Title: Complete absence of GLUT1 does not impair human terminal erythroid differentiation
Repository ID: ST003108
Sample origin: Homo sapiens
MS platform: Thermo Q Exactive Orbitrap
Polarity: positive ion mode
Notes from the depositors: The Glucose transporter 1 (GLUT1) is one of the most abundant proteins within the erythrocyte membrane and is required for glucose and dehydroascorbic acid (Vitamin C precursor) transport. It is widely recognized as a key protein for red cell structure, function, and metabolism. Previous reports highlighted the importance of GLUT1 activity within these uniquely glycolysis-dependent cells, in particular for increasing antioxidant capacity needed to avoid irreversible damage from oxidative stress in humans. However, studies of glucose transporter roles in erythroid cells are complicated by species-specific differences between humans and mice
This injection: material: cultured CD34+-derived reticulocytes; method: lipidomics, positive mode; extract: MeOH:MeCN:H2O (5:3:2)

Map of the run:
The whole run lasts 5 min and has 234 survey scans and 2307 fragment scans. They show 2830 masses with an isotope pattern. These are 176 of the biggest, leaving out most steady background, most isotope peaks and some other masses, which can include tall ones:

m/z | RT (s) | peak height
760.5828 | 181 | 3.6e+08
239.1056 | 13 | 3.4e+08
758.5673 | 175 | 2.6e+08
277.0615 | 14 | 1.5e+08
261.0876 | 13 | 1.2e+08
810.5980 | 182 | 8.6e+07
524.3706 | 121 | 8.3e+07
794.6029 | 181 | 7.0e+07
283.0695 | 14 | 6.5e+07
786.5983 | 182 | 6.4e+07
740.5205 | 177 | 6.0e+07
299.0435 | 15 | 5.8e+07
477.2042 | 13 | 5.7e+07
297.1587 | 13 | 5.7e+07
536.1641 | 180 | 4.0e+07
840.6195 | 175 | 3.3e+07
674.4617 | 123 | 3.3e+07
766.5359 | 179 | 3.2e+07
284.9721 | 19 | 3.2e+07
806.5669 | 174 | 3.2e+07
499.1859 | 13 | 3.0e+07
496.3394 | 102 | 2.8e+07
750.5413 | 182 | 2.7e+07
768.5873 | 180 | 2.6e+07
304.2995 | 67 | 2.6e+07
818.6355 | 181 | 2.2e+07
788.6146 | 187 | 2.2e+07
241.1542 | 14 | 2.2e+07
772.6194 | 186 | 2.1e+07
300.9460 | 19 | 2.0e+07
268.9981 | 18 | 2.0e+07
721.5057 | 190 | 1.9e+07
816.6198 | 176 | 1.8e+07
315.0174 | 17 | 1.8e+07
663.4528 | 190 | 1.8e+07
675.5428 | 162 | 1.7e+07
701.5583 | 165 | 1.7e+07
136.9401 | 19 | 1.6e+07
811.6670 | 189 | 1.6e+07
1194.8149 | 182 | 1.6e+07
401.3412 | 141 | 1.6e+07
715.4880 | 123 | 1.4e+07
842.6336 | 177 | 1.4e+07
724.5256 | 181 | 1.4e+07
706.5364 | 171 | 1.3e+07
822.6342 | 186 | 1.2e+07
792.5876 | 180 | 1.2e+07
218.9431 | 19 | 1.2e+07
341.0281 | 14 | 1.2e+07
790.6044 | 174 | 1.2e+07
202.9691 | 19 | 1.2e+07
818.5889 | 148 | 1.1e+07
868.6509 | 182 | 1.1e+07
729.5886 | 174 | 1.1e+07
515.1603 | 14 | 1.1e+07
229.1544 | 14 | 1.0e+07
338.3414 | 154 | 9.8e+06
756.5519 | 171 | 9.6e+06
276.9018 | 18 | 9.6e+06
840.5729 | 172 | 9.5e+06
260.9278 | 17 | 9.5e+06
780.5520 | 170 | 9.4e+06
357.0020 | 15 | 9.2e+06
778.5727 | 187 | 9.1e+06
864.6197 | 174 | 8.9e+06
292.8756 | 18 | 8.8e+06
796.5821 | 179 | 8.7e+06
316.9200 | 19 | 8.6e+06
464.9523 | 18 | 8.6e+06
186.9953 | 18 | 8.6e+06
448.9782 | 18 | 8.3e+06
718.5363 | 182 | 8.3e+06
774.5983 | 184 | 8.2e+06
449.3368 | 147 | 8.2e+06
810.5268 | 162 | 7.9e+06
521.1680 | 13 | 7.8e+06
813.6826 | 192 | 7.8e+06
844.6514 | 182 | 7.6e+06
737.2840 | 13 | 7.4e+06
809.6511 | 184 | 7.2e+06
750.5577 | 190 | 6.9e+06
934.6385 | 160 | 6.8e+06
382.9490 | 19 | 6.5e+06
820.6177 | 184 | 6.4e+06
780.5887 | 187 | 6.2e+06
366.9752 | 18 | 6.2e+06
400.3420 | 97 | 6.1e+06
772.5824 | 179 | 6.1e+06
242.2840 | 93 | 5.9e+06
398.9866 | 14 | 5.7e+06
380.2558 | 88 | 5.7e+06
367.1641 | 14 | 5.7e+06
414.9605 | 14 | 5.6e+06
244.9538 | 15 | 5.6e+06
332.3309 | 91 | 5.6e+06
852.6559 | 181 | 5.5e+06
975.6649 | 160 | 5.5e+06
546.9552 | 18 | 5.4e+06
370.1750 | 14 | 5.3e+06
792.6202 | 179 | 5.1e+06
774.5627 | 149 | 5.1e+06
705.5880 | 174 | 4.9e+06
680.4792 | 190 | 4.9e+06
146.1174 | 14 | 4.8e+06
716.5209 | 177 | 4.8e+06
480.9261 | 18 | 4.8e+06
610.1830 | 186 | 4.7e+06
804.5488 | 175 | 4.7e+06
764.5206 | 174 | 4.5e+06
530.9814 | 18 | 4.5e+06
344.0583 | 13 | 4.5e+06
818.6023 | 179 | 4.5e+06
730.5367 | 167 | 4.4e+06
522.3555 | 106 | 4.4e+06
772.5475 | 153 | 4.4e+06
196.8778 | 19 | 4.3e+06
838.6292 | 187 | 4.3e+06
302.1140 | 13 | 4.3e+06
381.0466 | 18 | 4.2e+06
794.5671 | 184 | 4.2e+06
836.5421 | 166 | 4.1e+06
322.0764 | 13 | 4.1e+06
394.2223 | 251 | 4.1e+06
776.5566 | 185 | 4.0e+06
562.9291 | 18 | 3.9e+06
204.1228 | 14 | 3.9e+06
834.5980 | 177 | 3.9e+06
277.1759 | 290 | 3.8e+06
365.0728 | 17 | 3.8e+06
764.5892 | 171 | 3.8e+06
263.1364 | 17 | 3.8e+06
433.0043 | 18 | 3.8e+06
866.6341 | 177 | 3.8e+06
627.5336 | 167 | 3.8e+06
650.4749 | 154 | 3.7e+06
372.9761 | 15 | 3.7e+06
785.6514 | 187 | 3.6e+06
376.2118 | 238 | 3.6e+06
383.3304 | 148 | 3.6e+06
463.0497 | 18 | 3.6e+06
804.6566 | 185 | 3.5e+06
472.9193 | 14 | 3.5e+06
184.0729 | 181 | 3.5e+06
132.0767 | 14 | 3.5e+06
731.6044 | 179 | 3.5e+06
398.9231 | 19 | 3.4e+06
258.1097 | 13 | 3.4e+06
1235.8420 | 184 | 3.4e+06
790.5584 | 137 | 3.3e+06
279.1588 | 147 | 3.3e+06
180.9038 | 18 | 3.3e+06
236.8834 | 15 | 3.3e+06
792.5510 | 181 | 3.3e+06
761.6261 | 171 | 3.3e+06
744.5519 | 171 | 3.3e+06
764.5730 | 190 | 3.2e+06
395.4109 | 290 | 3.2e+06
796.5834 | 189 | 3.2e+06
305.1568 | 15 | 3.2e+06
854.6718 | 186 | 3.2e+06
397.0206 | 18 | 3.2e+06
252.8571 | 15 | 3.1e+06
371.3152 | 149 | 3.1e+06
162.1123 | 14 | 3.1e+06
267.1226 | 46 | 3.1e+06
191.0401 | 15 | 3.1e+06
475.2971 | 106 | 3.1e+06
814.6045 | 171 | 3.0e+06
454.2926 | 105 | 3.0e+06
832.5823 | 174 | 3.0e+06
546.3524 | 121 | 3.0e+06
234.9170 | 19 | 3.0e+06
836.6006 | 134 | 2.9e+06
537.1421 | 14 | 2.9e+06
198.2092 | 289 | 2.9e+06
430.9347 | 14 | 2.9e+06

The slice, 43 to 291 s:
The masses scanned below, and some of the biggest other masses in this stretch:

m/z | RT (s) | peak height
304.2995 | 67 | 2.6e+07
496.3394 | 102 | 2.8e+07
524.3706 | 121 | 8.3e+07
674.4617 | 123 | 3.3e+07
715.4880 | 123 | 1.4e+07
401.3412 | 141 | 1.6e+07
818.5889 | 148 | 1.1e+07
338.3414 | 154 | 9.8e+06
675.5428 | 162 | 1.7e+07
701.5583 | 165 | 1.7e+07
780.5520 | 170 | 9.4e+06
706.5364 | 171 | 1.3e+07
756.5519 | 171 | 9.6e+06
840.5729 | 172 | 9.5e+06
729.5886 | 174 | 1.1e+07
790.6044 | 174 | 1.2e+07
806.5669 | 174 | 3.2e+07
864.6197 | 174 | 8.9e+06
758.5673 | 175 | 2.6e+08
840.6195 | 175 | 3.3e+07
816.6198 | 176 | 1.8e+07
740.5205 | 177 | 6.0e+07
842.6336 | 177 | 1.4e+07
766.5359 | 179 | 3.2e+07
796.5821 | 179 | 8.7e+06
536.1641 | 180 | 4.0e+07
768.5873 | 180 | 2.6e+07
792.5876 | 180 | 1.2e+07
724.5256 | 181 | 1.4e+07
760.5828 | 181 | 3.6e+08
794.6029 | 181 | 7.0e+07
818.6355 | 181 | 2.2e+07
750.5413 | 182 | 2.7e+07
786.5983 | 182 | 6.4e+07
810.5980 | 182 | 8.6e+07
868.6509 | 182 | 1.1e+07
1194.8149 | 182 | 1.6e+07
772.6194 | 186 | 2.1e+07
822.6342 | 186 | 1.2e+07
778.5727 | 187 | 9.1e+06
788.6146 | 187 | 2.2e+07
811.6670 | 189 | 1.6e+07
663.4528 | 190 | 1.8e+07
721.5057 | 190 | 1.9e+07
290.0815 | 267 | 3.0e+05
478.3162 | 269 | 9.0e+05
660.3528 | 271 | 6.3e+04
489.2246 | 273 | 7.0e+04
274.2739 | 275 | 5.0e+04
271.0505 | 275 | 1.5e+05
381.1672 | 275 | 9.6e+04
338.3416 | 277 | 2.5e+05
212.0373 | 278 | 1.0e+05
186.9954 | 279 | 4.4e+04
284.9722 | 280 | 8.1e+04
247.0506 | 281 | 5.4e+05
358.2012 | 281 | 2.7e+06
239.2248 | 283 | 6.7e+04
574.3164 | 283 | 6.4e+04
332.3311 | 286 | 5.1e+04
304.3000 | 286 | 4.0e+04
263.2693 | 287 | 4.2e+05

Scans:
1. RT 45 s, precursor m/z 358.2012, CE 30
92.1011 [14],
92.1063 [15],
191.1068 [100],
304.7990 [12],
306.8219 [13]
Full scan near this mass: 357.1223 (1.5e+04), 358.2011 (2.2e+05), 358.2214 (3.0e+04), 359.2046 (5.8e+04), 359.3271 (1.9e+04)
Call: The ion is C21H28NO4+. (p = 1.00).
Fragment ions: 191.1068: C12H15O2+ (C9H13NO2 lost)

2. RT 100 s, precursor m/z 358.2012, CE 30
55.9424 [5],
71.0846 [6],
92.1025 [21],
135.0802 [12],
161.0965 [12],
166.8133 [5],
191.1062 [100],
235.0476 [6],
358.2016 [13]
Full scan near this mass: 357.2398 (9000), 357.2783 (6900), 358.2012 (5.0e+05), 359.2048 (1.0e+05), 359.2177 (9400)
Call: The ion is C21H28NO4+. Another ion of the same compound would help confirm this.

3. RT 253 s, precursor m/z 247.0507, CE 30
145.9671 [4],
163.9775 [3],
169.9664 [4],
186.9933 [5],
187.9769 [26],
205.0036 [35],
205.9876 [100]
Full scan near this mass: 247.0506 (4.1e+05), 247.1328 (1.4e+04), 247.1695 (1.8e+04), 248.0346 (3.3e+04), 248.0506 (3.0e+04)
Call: Likely inorganic or metal-containing ion. (p = 0.80)

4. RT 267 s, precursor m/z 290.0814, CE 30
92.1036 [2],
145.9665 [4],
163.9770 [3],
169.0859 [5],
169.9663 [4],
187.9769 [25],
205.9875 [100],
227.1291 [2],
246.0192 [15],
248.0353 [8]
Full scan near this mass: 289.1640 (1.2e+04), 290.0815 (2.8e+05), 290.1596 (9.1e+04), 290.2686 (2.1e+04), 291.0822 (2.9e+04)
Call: Candidate ion formulas, none certain: C10H16N3O5S+ 0.09.

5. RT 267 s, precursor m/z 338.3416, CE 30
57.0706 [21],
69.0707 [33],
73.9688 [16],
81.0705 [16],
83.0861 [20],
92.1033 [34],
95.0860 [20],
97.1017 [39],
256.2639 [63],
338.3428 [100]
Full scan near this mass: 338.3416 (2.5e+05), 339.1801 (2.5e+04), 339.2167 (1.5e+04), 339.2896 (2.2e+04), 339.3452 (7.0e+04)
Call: C22H44NO+; most likely C22H43NO as [M+H]+. No structure assigned. (p = 0.75).
Fragment ions: 57.0706: C4H9+; 69.0707: C5H9+; 81.0705: C6H9+; 83.0861: C6H11+; 95.0860: C7H11+; 97.1017: C7H13+; 256.2639: C16H34NO+ (C6H10 lost); 338.3428: precursor
Chance of each structure for C22H43NO [M+H]+: N-cyclohexylhexadecanamide, CCCCCCCCCCCCCCCC(=O)NC1CCCCC1 (0.12); none of these (0.88)

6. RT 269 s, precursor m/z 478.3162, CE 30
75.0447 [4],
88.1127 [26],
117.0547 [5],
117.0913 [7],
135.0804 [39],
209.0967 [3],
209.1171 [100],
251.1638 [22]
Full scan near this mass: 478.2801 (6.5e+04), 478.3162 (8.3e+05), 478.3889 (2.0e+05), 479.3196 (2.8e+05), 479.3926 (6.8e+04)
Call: Ion formula probably C27H44NO6+. (p = 0.81). Likely class: Benzene and substituted derivatives.
Fragment ions: 75.0447: C3H7O2+; 117.0547: C5H9O3+; 117.0913: C6H13O2+; 135.0804: C9H11O+; 209.1171: C12H17O3+

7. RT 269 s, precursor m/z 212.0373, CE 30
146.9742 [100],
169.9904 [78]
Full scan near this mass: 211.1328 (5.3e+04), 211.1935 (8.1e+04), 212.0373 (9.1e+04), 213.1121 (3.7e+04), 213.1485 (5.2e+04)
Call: Probably not a sample metabolite as such: iron adduct ion, FeC8H14NO2+. This scan alone may not settle the call. (p = 0.70) The spectrum may be mixed.

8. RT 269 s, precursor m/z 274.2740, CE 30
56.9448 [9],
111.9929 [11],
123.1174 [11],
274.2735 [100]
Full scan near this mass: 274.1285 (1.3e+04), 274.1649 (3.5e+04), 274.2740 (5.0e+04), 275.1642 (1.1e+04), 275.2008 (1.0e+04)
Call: Ion formula probably C16H36NO2+. The spectrum may be mixed.

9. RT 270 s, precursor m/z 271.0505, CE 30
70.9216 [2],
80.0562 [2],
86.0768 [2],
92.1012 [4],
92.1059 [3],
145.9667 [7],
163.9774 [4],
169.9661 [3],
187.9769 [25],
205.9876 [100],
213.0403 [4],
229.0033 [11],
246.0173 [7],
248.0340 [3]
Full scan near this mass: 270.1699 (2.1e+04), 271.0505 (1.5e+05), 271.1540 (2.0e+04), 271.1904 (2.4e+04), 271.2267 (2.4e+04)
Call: Likely inorganic or metal-containing ion. (p = 0.80)

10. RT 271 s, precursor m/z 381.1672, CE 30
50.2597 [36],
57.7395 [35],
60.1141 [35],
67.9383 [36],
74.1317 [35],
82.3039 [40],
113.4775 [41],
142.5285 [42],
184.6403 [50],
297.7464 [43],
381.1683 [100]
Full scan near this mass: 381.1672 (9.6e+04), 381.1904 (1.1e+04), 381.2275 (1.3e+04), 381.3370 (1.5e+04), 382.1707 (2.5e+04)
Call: The ion is C21H26NaO5+. Another ion of the same compound would help confirm this. Some main peaks are unassigned, so the spectrum may be mixed.

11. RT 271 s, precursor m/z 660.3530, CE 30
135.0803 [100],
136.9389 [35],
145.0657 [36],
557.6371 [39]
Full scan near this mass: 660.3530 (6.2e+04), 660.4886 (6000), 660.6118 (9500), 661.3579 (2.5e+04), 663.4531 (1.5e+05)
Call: Ion formula probably C39H50NO8+. Another ion of the same compound would help confirm this. (p = 0.54).
Fragment ions: 135.0803: C9H11O+; 145.0657: C10H9O+

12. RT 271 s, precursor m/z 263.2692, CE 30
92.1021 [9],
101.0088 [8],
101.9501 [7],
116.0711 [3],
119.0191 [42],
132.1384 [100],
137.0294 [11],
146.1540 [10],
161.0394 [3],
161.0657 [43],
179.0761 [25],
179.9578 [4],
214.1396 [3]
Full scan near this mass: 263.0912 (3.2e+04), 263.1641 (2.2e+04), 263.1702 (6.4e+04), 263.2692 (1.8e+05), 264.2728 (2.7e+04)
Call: Ion formula probably C14H35N2O2+. Some main peaks are unassigned, so the spectrum may be mixed. The spectrum may be mixed.

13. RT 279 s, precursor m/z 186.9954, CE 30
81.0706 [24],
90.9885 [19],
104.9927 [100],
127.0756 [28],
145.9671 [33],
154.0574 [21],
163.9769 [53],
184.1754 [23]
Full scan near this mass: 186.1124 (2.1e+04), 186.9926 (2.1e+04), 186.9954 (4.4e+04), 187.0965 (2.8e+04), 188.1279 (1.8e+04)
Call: Unassigned. The spectrum may be mixed.

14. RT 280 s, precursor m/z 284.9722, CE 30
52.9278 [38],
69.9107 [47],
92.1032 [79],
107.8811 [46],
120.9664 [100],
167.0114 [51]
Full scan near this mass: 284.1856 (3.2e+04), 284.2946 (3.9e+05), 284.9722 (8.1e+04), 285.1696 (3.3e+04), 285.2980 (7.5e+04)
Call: Likely inorganic or metal-containing ion. (p = 0.65) The spectrum may be mixed.

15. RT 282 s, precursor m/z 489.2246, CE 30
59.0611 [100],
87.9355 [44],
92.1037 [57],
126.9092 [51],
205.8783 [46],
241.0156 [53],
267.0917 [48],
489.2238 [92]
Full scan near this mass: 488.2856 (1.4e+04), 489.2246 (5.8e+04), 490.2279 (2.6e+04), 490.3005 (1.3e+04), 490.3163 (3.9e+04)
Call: The ion is C28H34NaO6+. Another ion of the same compound would help confirm this. Some main peaks are unassigned, so the spectrum may be mixed.

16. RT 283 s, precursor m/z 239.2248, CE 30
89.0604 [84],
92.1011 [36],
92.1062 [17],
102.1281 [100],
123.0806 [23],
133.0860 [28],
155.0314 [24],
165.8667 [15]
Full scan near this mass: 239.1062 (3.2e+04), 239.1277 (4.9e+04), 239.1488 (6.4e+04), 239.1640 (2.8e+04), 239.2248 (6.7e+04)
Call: No annotation. The spectrum may be mixed.

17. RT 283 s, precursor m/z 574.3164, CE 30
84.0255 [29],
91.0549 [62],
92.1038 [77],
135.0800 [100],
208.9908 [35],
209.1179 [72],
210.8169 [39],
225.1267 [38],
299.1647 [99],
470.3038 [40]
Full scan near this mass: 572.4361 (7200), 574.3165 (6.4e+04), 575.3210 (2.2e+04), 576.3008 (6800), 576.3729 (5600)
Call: [M+NH4]+ of C35H40O6; best candidate, uncertain: CC(C)(c1ccc(OCC(O)COCc2ccccc2)cc1)c1ccc(OCC(O)COCc2ccccc2)cc1. This scan alone may not settle the call. (p = 0.66).
Fragment ions: 91.0549: C7H7+; 135.0800: C9H11O+; 209.1179: C12H17O3+; 299.1647: C19H23O3+
Chance of each structure for C35H40O6 [M+NH4]+: CC(C)(c1ccc(OCC(O)COCc2ccccc2)cc1)c1ccc(OCC(O)COCc2ccccc2)cc1 (0.66); none of these (0.34)

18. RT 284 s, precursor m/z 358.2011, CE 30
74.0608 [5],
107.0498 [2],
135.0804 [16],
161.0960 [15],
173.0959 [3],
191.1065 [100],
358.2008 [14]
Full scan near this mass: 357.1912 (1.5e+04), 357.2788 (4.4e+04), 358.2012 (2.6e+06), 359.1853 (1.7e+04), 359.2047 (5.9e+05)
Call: [M+NH4]+ of Bisphenol A diglycidyl ether (C21H24O4); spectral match. CC(C)(c1ccc(OCC2CO2)cc1)c1ccc(OCC2CO2)cc1 A positional isomer or stereoisomer could give the same spectrum. Compound class: Benzenoids > Benzene and substituted derivatives.
Fragment ions: 74.0608: C3H8NO+; 107.0498: C7H7O+; 135.0804: C9H11O+; 161.0960: C11H13O+ (C10H15NO3 lost); 173.0959: C12H13O+ (C9H15NO3 lost); 191.1065: C12H15O2+ (C9H13NO2 lost); 358.2008: precursor

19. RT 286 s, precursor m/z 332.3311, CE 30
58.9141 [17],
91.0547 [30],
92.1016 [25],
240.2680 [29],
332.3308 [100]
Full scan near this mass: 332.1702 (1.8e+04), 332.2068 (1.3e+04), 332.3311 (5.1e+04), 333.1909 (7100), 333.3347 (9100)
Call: Likely Benzyl-dimethyl-tetradecylammonium, CCCCCCCCCCCCCC[N+](C)(C)Cc1ccccc1 or a close isomer (C23H42N, [M]+).

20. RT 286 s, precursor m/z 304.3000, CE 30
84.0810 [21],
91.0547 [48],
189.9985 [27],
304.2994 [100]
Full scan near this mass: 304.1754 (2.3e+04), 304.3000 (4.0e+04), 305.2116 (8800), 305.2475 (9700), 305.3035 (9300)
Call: The ion is C21H38N+. (p = 0.92). Likely class: Benzene and substituted derivatives.
Fragment ions: 84.0810: C5H10N+; 91.0547: C7H7+; 304.2994: precursor

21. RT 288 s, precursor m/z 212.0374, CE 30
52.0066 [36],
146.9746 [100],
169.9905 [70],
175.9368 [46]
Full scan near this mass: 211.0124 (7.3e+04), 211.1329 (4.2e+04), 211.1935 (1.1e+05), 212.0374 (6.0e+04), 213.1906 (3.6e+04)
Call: Probably not a sample metabolite as such: iron adduct ion, FeC8H14NO2+. This scan alone may not settle the call. (p = 0.70) The spectrum may be mixed.

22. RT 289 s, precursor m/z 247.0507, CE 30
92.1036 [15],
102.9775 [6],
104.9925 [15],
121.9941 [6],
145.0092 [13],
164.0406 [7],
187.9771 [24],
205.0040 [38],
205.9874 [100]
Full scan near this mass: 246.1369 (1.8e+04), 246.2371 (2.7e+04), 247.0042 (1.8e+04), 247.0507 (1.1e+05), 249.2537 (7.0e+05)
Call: Likely inorganic or metal-containing ion. (p = 0.80)

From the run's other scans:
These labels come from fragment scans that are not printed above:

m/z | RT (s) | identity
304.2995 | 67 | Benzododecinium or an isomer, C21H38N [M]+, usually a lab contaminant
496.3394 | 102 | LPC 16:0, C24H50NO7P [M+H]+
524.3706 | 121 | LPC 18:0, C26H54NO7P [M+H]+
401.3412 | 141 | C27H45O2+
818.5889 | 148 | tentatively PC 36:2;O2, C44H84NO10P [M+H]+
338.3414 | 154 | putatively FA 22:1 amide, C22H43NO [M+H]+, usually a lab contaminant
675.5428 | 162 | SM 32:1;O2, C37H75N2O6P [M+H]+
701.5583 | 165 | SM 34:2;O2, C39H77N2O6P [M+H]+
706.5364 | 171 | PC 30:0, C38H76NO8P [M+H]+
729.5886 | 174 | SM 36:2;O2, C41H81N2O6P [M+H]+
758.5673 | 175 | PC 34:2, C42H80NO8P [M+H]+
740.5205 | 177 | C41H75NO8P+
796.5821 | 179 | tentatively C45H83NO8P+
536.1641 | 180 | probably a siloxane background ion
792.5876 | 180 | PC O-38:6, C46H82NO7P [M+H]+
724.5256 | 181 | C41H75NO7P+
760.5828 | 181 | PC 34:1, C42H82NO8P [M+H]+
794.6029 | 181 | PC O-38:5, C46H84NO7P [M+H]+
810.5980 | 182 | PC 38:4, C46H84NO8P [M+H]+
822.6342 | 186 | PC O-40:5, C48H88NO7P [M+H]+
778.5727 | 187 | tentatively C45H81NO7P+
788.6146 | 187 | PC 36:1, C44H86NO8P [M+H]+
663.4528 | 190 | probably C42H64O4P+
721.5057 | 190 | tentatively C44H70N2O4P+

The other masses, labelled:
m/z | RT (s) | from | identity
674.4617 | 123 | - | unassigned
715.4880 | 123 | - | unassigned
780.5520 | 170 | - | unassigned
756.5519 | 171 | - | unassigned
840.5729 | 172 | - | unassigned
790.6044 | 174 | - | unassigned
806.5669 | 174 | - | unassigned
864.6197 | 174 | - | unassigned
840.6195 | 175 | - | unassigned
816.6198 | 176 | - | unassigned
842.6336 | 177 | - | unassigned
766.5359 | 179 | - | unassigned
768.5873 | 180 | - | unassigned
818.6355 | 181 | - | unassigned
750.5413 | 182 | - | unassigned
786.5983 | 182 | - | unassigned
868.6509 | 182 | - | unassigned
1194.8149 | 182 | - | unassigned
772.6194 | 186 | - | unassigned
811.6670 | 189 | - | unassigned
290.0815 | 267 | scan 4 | unassigned
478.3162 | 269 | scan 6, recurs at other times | tentatively C27H44NO6+ (perhaps background, or a peak's tail)
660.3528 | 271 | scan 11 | tentatively C39H50NO8+
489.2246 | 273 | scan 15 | probably C28H34NaO6+ (the spectrum may be mixed)
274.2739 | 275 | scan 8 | tentatively C16H36NO2+ (the spectrum may be mixed)
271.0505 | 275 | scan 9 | probably an inorganic or metal-containing ion
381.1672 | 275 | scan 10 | probably C21H26NaO5+ (the spectrum may be mixed)
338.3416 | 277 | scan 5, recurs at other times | probably C22H43NO [M+H]+ (perhaps background, or a peak's tail)
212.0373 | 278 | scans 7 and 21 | probably an iron adduct ion
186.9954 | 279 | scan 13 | unassigned
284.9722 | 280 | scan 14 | probably an inorganic or metal-containing ion
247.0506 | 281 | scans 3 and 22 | probably an inorganic or metal-containing ion
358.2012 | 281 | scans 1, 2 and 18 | putatively Bisphenol A diglycidyl ether, C21H24O4 [M+NH4]+, usually a lab contaminant
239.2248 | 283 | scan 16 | unassigned
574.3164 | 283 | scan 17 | tentatively CC(C)(c1ccc(OCC(O)COCc2ccccc2)cc1)c1ccc(OCC(O)COCc2ccccc2)cc1, C35H40O6 [M+NH4]+
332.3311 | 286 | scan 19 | likely Benzyl-dimethyl-tetradecylammonium or an isomer, C23H42N [M]+, usually a lab contaminant
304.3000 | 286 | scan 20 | C21H38N+
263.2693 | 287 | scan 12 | tentatively C14H35N2O2+ (the spectrum may be mixed)